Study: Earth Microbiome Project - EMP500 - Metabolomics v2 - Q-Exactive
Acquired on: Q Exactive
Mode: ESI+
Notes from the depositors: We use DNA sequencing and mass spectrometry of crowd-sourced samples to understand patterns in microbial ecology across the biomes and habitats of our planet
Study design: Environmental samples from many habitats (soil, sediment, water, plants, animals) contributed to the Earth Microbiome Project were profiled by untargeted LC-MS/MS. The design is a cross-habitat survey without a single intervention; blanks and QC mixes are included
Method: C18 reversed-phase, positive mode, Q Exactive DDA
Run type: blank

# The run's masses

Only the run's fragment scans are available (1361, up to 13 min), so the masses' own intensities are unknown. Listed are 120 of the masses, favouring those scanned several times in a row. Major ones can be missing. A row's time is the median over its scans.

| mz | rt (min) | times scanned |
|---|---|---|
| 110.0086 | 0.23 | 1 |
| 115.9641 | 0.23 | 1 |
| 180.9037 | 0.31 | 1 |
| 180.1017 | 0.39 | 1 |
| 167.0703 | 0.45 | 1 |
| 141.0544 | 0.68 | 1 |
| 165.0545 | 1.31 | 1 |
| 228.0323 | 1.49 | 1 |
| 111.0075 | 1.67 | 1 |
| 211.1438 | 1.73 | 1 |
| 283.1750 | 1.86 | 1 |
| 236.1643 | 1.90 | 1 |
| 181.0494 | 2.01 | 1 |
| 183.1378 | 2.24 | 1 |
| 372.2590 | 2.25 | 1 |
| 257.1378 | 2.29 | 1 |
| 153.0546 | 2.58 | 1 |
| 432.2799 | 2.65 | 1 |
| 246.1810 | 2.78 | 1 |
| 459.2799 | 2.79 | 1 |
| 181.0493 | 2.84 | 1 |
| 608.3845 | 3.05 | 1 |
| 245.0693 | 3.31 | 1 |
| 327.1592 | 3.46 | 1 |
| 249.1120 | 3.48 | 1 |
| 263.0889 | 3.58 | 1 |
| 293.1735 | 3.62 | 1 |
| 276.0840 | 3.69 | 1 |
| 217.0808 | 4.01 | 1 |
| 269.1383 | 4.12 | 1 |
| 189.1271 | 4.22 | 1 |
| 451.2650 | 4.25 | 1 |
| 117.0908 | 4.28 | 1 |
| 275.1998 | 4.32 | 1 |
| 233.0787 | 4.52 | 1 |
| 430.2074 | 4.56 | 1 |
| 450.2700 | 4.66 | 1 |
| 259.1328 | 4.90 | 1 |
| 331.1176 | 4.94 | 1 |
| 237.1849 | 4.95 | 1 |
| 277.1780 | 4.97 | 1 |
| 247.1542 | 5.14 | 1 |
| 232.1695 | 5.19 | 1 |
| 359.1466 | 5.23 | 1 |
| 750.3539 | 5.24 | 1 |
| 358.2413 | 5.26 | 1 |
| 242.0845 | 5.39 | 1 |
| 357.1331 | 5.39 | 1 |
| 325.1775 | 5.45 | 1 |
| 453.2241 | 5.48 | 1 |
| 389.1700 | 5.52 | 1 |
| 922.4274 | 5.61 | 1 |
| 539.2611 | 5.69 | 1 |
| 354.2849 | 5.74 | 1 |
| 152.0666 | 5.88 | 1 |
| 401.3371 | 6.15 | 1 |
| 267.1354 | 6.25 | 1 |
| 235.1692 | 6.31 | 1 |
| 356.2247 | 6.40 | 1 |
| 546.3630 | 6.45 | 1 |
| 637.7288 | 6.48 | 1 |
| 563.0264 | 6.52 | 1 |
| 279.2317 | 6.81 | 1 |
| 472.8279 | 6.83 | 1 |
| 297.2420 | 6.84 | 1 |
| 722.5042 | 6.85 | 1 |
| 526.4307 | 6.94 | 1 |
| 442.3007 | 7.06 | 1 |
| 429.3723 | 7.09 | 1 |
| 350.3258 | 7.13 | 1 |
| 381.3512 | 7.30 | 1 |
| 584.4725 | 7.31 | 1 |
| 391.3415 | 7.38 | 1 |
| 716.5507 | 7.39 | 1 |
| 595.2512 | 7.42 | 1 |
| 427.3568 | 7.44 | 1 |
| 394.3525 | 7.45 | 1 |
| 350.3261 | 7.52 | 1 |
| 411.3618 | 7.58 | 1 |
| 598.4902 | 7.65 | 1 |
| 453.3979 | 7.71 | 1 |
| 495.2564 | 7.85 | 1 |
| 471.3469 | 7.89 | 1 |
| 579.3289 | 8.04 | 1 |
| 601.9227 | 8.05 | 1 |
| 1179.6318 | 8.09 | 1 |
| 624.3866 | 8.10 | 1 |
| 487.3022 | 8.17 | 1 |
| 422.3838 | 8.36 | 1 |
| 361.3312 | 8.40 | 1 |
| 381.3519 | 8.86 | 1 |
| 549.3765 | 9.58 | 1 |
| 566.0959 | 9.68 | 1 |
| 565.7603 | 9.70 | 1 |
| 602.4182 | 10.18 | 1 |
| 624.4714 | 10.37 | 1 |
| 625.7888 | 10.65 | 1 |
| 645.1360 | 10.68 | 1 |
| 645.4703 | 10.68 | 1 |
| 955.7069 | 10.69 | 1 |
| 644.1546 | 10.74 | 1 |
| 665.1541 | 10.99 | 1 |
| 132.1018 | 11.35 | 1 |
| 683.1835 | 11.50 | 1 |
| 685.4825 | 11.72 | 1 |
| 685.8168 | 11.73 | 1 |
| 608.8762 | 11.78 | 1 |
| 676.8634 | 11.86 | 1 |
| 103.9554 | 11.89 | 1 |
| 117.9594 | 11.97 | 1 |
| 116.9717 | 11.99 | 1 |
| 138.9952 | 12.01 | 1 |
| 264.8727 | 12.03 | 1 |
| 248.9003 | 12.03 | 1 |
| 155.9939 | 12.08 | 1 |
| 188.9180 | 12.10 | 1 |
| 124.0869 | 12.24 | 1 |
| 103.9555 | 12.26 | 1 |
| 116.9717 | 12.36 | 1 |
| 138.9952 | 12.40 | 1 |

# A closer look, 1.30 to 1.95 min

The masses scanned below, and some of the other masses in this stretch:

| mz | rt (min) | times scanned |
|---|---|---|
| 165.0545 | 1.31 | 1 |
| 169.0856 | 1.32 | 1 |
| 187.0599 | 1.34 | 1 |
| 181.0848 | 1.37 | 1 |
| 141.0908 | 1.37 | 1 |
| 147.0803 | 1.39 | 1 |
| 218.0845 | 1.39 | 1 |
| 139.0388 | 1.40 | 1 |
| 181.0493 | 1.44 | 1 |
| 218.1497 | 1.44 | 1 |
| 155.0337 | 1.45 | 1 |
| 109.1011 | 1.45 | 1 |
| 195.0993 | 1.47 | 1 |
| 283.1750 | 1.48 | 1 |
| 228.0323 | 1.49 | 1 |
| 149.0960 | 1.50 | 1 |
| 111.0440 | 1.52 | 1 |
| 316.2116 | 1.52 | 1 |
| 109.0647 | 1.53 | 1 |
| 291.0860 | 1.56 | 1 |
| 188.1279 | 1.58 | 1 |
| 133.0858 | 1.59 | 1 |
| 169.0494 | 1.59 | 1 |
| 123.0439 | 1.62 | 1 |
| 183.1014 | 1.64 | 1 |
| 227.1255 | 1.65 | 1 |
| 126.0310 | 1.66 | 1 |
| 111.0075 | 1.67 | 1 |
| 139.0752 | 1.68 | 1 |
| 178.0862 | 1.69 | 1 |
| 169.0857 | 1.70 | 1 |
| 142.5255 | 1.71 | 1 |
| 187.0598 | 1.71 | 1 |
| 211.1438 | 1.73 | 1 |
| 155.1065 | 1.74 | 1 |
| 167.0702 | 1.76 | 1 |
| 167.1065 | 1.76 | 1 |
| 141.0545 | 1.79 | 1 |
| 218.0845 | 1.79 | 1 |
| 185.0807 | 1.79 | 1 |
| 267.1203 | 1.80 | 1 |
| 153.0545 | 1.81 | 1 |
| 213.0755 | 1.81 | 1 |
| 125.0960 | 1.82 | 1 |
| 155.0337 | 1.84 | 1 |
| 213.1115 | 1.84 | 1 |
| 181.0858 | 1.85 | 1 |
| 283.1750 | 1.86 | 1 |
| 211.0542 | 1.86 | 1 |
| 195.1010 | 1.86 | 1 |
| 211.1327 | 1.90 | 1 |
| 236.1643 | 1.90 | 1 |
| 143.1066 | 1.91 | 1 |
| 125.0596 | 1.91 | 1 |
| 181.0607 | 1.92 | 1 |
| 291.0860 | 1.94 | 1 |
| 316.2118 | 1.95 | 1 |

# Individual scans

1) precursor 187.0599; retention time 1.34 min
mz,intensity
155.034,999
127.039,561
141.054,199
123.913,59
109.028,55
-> Likely formula C8H10O5 ([M+H]+, ion C8H11O5+).
Peak formulas, by exact mass: m/z 155.034 C7H7O4+ (loss of CH4O) | m/z 141.054 C7H9O3+ (loss of CH2O2) | m/z 127.039 C6H7O3+ (loss of C2H4O2) | m/z 109.028 C6H5O2+ (loss of C2H6O3)
Chance of each structure for C8H10O5 [M+H]+: 5,6-dimethoxybenzene-1,2,4-triol, COc1c(O)cc(O)c(O)c1OC 8% | 3,6-dimethoxybenzene-1,2,4-triol, COc1cc(O)c(OC)c(O)c1O (in silico) 7% | 2,4-dimethoxybenzene-1,3,5-triol, COc1c(O)cc(O)c(OC)c1O 4% | 4R-Talactone B, COC(=O)CC1=C(O)C(=O)OC1C 4% | something else 77%

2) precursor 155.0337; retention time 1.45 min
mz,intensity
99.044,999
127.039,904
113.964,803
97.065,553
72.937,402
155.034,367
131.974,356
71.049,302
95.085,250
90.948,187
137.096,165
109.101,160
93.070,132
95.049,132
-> The ion is C7H7O4+.

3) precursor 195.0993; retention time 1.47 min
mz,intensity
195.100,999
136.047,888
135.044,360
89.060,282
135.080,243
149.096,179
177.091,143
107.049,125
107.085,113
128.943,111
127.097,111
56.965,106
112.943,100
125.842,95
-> Best ion formula, uncertain: C9H16NaO3+. Another ion of the same compound would help confirm this.

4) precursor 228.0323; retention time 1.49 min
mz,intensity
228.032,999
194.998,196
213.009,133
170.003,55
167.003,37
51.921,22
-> Likely formula C9H9NO4S ([M+H]+, ion C9H10NO4S+).
Peak formulas, by exact mass: m/z 228.032 C9H10NO4S+ (precursor) | m/z 213.009 C8H7NO4S+• | m/z 194.998 C8H5NO3S+• | m/z 170.003 C7H6O3S+• | m/z 167.003 C7H5NO2S+•
Chance of each structure for C9H9NO4S [M+H]+: 5,7-dimethoxy-1-oxo-1,2-benzothiazol-3-one, COc1cc(OC)c2c(c1)C(=O)NS2=O 29% | 4-amino-5-methoxy-1,3-benzoxathiole-6-carboxylic acid, COc1c(C(=O)O)cc2c(c1N)SCO2 12% | 5,7-dimethoxy-1,2-benzothiazole 1,1-dioxide, COc1cc2c(c(OC)c1)S(=O)(=O)N=C2 10% | 5,6-dimethoxy-1,2-benzothiazole 1,1-dioxide, COc1cc2c(cc1OC)S(=O)(=O)N=C2 10% | something else 39%

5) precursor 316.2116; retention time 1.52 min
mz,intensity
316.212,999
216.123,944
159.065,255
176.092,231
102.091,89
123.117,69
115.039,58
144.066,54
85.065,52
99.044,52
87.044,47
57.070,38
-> [M+H]+ of C16H29NO5; best candidate, uncertain: COC(=O)CCC(=O)OCCN1C(C)(C)CC(O)CC1(C)C.
Peak formulas, by exact mass: m/z 316.212 C16H30NO5+ (precursor) | m/z 216.123 C10H18NO4+ | m/z 176.092 C7H14NO4+ | m/z 159.065 C7H11O4+ | m/z 144.066 C6H10NO3+ | m/z 123.117 C9H15+ | m/z 115.039 C5H7O3+ | m/z 102.091 C5H12NO+ | m/z 99.044 C5H7O2+ | m/z 87.044 C4H7O2+ | m/z 85.065 C5H9O+ | m/z 57.070 C4H9+
Chance of each structure for C16H29NO5 [M+H]+: COC(=O)CCC(=O)OCCN1C(C)(C)CC(O)CC1(C)C 65% | C=C(CC(=O)OC)OOCCN1C(C)(C)CC(O)CC1(C)C 6% | COC(=O)CCC(=O)OCCN1C(C)(C)CCC(O)C1(C)C 3% | something else 26%

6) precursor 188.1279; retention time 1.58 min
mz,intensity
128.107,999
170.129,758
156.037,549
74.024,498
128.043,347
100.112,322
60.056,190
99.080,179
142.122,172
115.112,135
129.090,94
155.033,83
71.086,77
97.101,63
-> [M+H]+ of C9H17NO3; best candidate, uncertain: 2-amino-4-oxononanoic acid, CCCCCC(=O)CC(N)C(=O)O.
Peak formulas, by exact mass: m/z 142.122 C8H16NO+ (loss of CH2O2) | m/z 129.090 C7H13O2+ (loss of C2H5NO) | m/z 128.107 C7H14NO+ (loss of C2H4O2) | m/z 115.112 C7H15O+ (loss of C2H3NO2) | m/z 100.112 C6H14N+ (loss of C3H4O3) | m/z 99.080 C6H11O+ (loss of C3H7NO2) | m/z 97.101 C7H13+ (loss of C2H5NO3) | m/z 74.024 C2H4NO2+ | m/z 71.086 C5H11+
Chance of each structure for C9H17NO3 [M+H]+: 2-amino-4-oxononanoic acid, CCCCCC(=O)CC(N)C(=O)O 53% | something else 47%

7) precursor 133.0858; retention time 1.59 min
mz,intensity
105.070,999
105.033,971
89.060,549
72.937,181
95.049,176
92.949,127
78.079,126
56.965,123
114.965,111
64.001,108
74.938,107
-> Likely formula C6H12O3 ([M+H]+, ion C6H13O3+).

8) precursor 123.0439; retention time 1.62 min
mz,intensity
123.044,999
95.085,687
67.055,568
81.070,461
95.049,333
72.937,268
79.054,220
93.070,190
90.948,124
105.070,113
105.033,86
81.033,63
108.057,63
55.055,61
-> Likely formula C7H6O2 ([M+H]+, ion C7H7O2+).

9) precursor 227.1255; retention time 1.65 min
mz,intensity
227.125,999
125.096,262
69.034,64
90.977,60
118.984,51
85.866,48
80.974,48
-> Best ion formula, uncertain: C10H20NaO4+. Another ion of the same compound would help confirm this.
Peak formulas, by exact mass: m/z 227.125 C10H20NaO4+ (precursor) | m/z 125.096 C8H13O+ | m/z 69.034 C4H5O+

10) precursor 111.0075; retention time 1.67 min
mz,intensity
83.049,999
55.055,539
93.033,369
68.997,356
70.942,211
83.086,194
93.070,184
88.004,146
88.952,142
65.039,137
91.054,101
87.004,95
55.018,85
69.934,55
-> The ion is C5H3O3+. May be an in-source fragment.

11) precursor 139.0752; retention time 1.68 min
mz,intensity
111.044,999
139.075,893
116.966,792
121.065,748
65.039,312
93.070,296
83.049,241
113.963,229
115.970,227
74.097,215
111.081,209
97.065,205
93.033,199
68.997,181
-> Likely formula C8H10O2 ([M+H]+, ion C8H11O2+).
Peak formulas, by exact mass: m/z 139.075 C8H11O2+ (precursor) | m/z 121.065 C8H9O+ (loss of H2O) | m/z 111.081 C7H11O+ (loss of CO) | m/z 111.044 C6H7O2+ (loss of C2H4) | m/z 97.065 C6H9O+ (loss of C2H2O) | m/z 93.070 C7H9+ (loss of CH2O2) | m/z 93.033 C6H5O+ (loss of C2H6O) | m/z 83.049 C5H7O+ (loss of C3H4O) | m/z 68.997 C3HO2+ (loss of C5H10) | m/z 65.039 C5H5+ (loss of C3H6O2)

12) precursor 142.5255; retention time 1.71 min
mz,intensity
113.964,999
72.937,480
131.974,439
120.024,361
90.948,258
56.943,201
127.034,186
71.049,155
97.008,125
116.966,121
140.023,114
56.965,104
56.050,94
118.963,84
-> No confident formula. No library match.

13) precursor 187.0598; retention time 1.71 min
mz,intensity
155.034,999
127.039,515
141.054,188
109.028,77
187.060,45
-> Likely formula C8H10O5 ([M+H]+, ion C8H11O5+).
Peak formulas, by exact mass: m/z 187.060 C8H11O5+ (precursor) | m/z 155.034 C7H7O4+ (loss of CH4O) | m/z 141.054 C7H9O3+ (loss of CH2O2) | m/z 127.039 C6H7O3+ (loss of C2H4O2) | m/z 109.028 C6H5O2+ (loss of C2H6O3)
Chance of each structure for C8H10O5 [M+H]+: 5,6-dimethoxybenzene-1,2,4-triol, COc1c(O)cc(O)c(O)c1OC 8% | 3,6-dimethoxybenzene-1,2,4-triol, COc1cc(O)c(OC)c(O)c1O (in silico) 7% | 2,4-dimethoxybenzene-1,3,5-triol, COc1c(O)cc(O)c(OC)c1O 4% | 4R-Talactone B, COC(=O)CC1=C(O)C(=O)OC1C 4% | something else 77%

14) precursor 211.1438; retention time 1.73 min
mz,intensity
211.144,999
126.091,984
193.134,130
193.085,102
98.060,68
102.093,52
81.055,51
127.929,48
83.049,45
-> [M+H]+ of C11H18N2O2; best candidate, uncertain: 1-[3-(2-oxopyrrolidin-1-yl)propyl]pyrrolidin-2-one, O=C1CCCN1CCCN1CCCC1=O.
Peak formulas, by exact mass: m/z 211.144 C11H19N2O2+ (precursor) | m/z 193.134 C11H17N2O+ (loss of H2O) | m/z 126.091 C7H12NO+ (loss of C4H7NO) | m/z 98.060 C5H8NO+ | m/z 83.049 C5H7O+
Chance of each structure for C11H18N2O2 [M+H]+: 1-[3-(2-oxopyrrolidin-1-yl)propyl]pyrrolidin-2-one, O=C1CCCN1CCCN1CCCC1=O 59% | something else 41%

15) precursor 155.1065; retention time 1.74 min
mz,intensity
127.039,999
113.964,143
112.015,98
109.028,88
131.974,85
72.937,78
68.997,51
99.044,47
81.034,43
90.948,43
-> The ion is C9H15O2+. This scan alone may not settle the call. Much of the strong signal is not assigned to this ion.

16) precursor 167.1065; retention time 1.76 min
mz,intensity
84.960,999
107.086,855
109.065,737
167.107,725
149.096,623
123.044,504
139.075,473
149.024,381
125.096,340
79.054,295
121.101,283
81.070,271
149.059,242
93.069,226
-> The ion is C10H15O2+.
Peak formulas, by exact mass: m/z 167.107 C10H15O2+ (precursor) | m/z 149.096 C10H13O+ (loss of H2O) | m/z 139.075 C8H11O2+ (loss of C2H4) | m/z 125.096 C8H13O+ (loss of C2H2O) | m/z 123.044 C7H7O2+ (loss of C3H8) | m/z 121.101 C9H13+ (loss of CH2O2) | m/z 109.065 C7H9O+ (loss of C3H6O) | m/z 107.086 C8H11+ (loss of C2H4O2) | m/z 93.069 C7H9+ (loss of C3H6O2) | m/z 81.070 C6H9+ (loss of C4H6O2) | m/z 79.054 C6H7+ (loss of C4H8O2)

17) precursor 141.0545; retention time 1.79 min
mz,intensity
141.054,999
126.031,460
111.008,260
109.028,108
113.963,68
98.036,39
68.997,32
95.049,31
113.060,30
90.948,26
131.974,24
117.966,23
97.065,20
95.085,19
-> The ion is C7H9O3+.
Peak formulas, by exact mass: m/z 141.054 C7H9O3+ (precursor) | m/z 126.031 C6H6O3+• | m/z 113.060 C6H9O2+ (loss of CO) | m/z 111.008 C5H3O3+ (loss of C2H6) | m/z 109.028 C6H5O2+ (loss of CH4O) | m/z 97.065 C6H9O+ (loss of CO2) | m/z 95.049 C6H7O+ (loss of CH2O2) | m/z 68.997 C3HO2+ (loss of C4H8O)

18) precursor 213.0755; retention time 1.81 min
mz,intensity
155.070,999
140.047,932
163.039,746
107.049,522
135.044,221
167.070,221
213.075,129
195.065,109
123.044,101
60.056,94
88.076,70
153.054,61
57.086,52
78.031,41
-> Likely Danielone, COc1cc(C(=O)CO)cc(OC)c1O (C10H12O5, [M+H]+).
Peak formulas, by exact mass: m/z 213.075 C10H13O5+ (precursor) | m/z 195.065 C10H11O4+ (loss of H2O) | m/z 167.070 C9H11O3+ (loss of CH2O2) | m/z 163.039 C9H7O3+ | m/z 155.070 C8H11O3+ from *c1cc(OC)c(O)c(OC)c1 | m/z 153.054 C8H9O3+ from *c1cc(OC)c(O)c(OC)c1 | m/z 140.047 C7H8O3+• | m/z 135.044 C8H7O2+ methylenedioxybenzyl or methoxybenzoyl | m/z 123.044 C7H7O2+ (loss of C3H6O3) | m/z 107.049 C7H7O+
Chance of each structure for C10H12O5 [M+H]+: Danielone, COc1cc(C(=O)CO)cc(OC)c1O 75% | something else 25%

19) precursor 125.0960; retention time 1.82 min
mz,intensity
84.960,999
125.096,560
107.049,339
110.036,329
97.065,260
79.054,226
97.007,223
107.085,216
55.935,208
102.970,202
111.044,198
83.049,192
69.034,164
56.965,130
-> The ion is C8H13O+.

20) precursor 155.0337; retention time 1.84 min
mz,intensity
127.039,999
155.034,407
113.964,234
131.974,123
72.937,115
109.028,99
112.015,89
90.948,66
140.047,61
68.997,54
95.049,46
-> Likely formula C7H6O4 ([M+H]+, ion C7H7O4+).
Peak formulas, by exact mass: m/z 155.034 C7H7O4+ (precursor) | m/z 127.039 C6H7O3+ (loss of CO) | m/z 109.028 C6H5O2+ (loss of CH2O2) | m/z 68.997 C3HO2+ (loss of C4H6O2)

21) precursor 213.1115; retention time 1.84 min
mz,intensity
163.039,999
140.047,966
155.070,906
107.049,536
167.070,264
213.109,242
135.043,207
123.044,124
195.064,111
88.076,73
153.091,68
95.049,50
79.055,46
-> Precursor loses C2H6O to 167.070. By mass alone: 155.070 C8H11O3+, 153.091 C9H13O2+, 123.044 C7H7O2+, 107.049 C7H7O+, 88.076 C4H10NO+. No confident formula. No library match.

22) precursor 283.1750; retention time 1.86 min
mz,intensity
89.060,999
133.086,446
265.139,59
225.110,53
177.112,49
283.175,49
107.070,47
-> Likely Hexaethylene glycol, OCCOCCOCCOCCOCCOCCO (C12H26O7, [M+H]+).
Peak formulas, by exact mass: m/z 283.175 C12H27O7+ (precursor) | m/z 177.112 C8H17O4+ from *CCOCCOCCOCCO | m/z 133.086 C6H13O3+ from *CCOCCOCCO | m/z 107.070 C4H11O3+ from *OCCOCCO | m/z 89.060 C4H9O2+ from *CCOCCO
Chance of each structure for C12H26O7 [M+H]+: Hexaethylene glycol, OCCOCCOCCOCCOCCOCCO 82% | something else 18%

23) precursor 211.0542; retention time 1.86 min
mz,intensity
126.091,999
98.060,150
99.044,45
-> By mass alone: 98.060 C5H8NO+. No confident formula. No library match.

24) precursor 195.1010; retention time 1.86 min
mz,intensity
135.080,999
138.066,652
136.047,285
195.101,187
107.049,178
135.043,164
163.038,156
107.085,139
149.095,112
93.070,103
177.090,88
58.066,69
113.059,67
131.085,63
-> Best ion formula, uncertain: C11H15O3+.
Peak formulas, by exact mass: m/z 195.101 C11H15O3+ (precursor) | m/z 149.095 C10H13O+ (loss of CH2O2) | m/z 135.080 C9H11O+ (loss of C2H4O2) | m/z 135.043 C8H7O2+ (loss of C3H8O) | m/z 131.085 C10H11+ (loss of CH2O2 + H2O) | m/z 113.059 C6H9O2+ (loss of C5H6O) | m/z 107.085 C8H11+ (loss of C3H4O3) | m/z 107.049 C7H7O+ (loss of C4H8O2) | m/z 93.070 C7H9+

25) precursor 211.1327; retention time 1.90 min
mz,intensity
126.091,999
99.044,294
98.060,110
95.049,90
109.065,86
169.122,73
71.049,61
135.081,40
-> Likely formula C12H18O3 ([M+H]+, ion C12H19O3+).

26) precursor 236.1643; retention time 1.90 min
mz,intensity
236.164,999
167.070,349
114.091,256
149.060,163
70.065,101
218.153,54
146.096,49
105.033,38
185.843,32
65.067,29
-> Likely formula C14H21NO2 ([M+H]+, ion C14H22NO2+).
Peak formulas, by exact mass: m/z 236.164 C14H22NO2+ (precursor) | m/z 218.153 C14H20NO+ (loss of H2O) | m/z 149.060 C9H9O2+ (loss of C5H13N) | m/z 146.096 C10H12N+ (loss of C4H10O2) | m/z 114.091 C6H12NO+ | m/z 105.033 C7H5O+ | m/z 70.065 C4H8N+

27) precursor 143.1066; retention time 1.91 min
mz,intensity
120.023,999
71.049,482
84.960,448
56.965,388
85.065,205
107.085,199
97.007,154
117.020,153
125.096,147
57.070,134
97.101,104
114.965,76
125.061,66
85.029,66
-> The ion is C8H15O2+. Much of the strong signal is not assigned to this ion.

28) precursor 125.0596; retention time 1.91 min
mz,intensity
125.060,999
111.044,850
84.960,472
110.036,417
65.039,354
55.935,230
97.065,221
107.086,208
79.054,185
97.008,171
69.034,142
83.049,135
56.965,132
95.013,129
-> Likely formula C7H8O2 ([M+H]+, ion C7H9O2+).
Peak formulas, by exact mass: m/z 125.060 C7H9O2+ (precursor) | m/z 111.044 C6H7O2+ (loss of CH2) | m/z 110.036 C6H6O2+• | m/z 97.065 C6H9O+ (loss of CO) | m/z 95.013 C5H3O2+ (loss of C2H6) | m/z 83.049 C5H7O+ (loss of C2H2O) | m/z 79.054 C6H7+ (loss of CH2O2) | m/z 69.034 C4H5O+ (loss of C3H4O) | m/z 65.039 C5H5+ (loss of C2H4O2)
Chance of each structure for C7H8O2 [M+H]+: Guaiacol, COc1ccccc1O 11% | 3-methoxyphenol, COc1cccc(O)c1 5% | 4-Methoxyphenol, COc1ccc(O)cc1 4% | Methylhydroquinone, Cc1cc(O)ccc1O 3% | something else 77%

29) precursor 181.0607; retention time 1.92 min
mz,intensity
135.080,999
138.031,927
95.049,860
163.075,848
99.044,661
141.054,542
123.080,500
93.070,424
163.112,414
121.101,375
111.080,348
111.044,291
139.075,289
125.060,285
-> By mass alone: 125.060 C7H9O2+, 111.044 C6H7O2+, 99.044 C5H7O2+, 95.049 C6H7O+, 93.070 C7H9+. No confident formula. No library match.

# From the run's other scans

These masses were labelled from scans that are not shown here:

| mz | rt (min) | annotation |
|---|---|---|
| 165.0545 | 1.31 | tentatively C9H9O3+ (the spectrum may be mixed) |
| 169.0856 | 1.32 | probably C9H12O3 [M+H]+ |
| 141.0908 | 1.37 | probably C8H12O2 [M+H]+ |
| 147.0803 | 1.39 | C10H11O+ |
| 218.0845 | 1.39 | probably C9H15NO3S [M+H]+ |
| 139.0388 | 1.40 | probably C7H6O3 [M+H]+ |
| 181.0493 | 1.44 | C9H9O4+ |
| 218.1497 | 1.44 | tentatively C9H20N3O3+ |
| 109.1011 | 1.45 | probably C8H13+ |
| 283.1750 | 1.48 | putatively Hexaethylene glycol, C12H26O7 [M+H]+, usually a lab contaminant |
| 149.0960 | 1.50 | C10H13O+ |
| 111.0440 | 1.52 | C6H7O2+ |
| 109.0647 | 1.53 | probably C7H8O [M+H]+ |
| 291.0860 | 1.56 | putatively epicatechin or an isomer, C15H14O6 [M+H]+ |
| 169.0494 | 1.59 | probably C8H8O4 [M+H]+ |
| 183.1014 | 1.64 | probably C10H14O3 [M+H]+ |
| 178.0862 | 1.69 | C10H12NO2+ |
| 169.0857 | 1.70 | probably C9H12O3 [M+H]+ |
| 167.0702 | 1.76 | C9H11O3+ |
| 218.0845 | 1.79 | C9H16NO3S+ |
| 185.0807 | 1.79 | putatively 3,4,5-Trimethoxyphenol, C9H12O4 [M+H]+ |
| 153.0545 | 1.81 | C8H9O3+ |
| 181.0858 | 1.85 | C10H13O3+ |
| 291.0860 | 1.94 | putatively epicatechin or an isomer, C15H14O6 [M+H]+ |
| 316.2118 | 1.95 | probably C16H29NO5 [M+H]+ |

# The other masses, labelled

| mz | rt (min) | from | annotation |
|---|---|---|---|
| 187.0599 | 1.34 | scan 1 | probably C8H10O5 [M+H]+ |
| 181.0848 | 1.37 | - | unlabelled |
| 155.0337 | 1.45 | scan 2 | probably C7H7O4+ |
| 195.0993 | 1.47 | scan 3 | tentatively C9H16NaO3+ |
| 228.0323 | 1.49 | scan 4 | probably C9H9NO4S [M+H]+ |
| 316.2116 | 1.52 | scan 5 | tentatively COC(=O)CCC(=O)OCCN1C(C)(C)CC(O)CC1(C)C, C16H29NO5 [M+H]+, usually a lab contaminant |
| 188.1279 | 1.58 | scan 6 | tentatively 2-amino-4-oxononanoic acid, C9H17NO3 [M+H]+ |
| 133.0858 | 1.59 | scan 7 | probably C6H12O3 [M+H]+ |
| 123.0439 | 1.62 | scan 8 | probably C7H6O2 [M+H]+ |
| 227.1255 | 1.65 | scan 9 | tentatively C10H20NaO4+ |
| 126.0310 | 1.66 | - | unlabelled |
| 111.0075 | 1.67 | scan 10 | probably C5H3O3+ |
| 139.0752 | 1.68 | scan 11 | probably C8H10O2 [M+H]+ |
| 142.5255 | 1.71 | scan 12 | unlabelled |
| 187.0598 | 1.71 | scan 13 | probably C8H10O5 [M+H]+ |
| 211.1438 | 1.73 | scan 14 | tentatively 1-[3-(2-oxopyrrolidin-1-yl)propyl]pyrrolidin-2-one, C11H18N2O2 [M+H]+ |
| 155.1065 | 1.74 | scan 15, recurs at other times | probably C9H15O2+ (the spectrum may be mixed) (perhaps background, or a peak's tail) |
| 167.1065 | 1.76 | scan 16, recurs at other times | C10H15O2+ (perhaps background, or a peak's tail) |
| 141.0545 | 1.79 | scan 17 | C7H9O3+ |
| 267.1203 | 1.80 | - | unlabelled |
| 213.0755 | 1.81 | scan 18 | likely Danielone, C10H12O5 [M+H]+ |
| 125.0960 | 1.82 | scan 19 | probably C8H13O+ |
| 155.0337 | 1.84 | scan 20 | probably C7H6O4 [M+H]+ |
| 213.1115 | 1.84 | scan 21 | unlabelled |
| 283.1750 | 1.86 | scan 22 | likely Hexaethylene glycol, C12H26O7 [M+H]+, usually a lab contaminant |
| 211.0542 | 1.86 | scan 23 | unlabelled |
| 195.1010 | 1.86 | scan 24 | tentatively C11H15O3+ |
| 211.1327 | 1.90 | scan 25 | probably C12H18O3 [M+H]+ |
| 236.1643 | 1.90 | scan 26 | probably C14H21NO2 [M+H]+ |
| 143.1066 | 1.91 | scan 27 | probably C8H15O2+ (the spectrum may be mixed) |
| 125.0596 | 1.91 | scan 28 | probably C7H8O2 [M+H]+ |
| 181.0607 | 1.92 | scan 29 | unlabelled |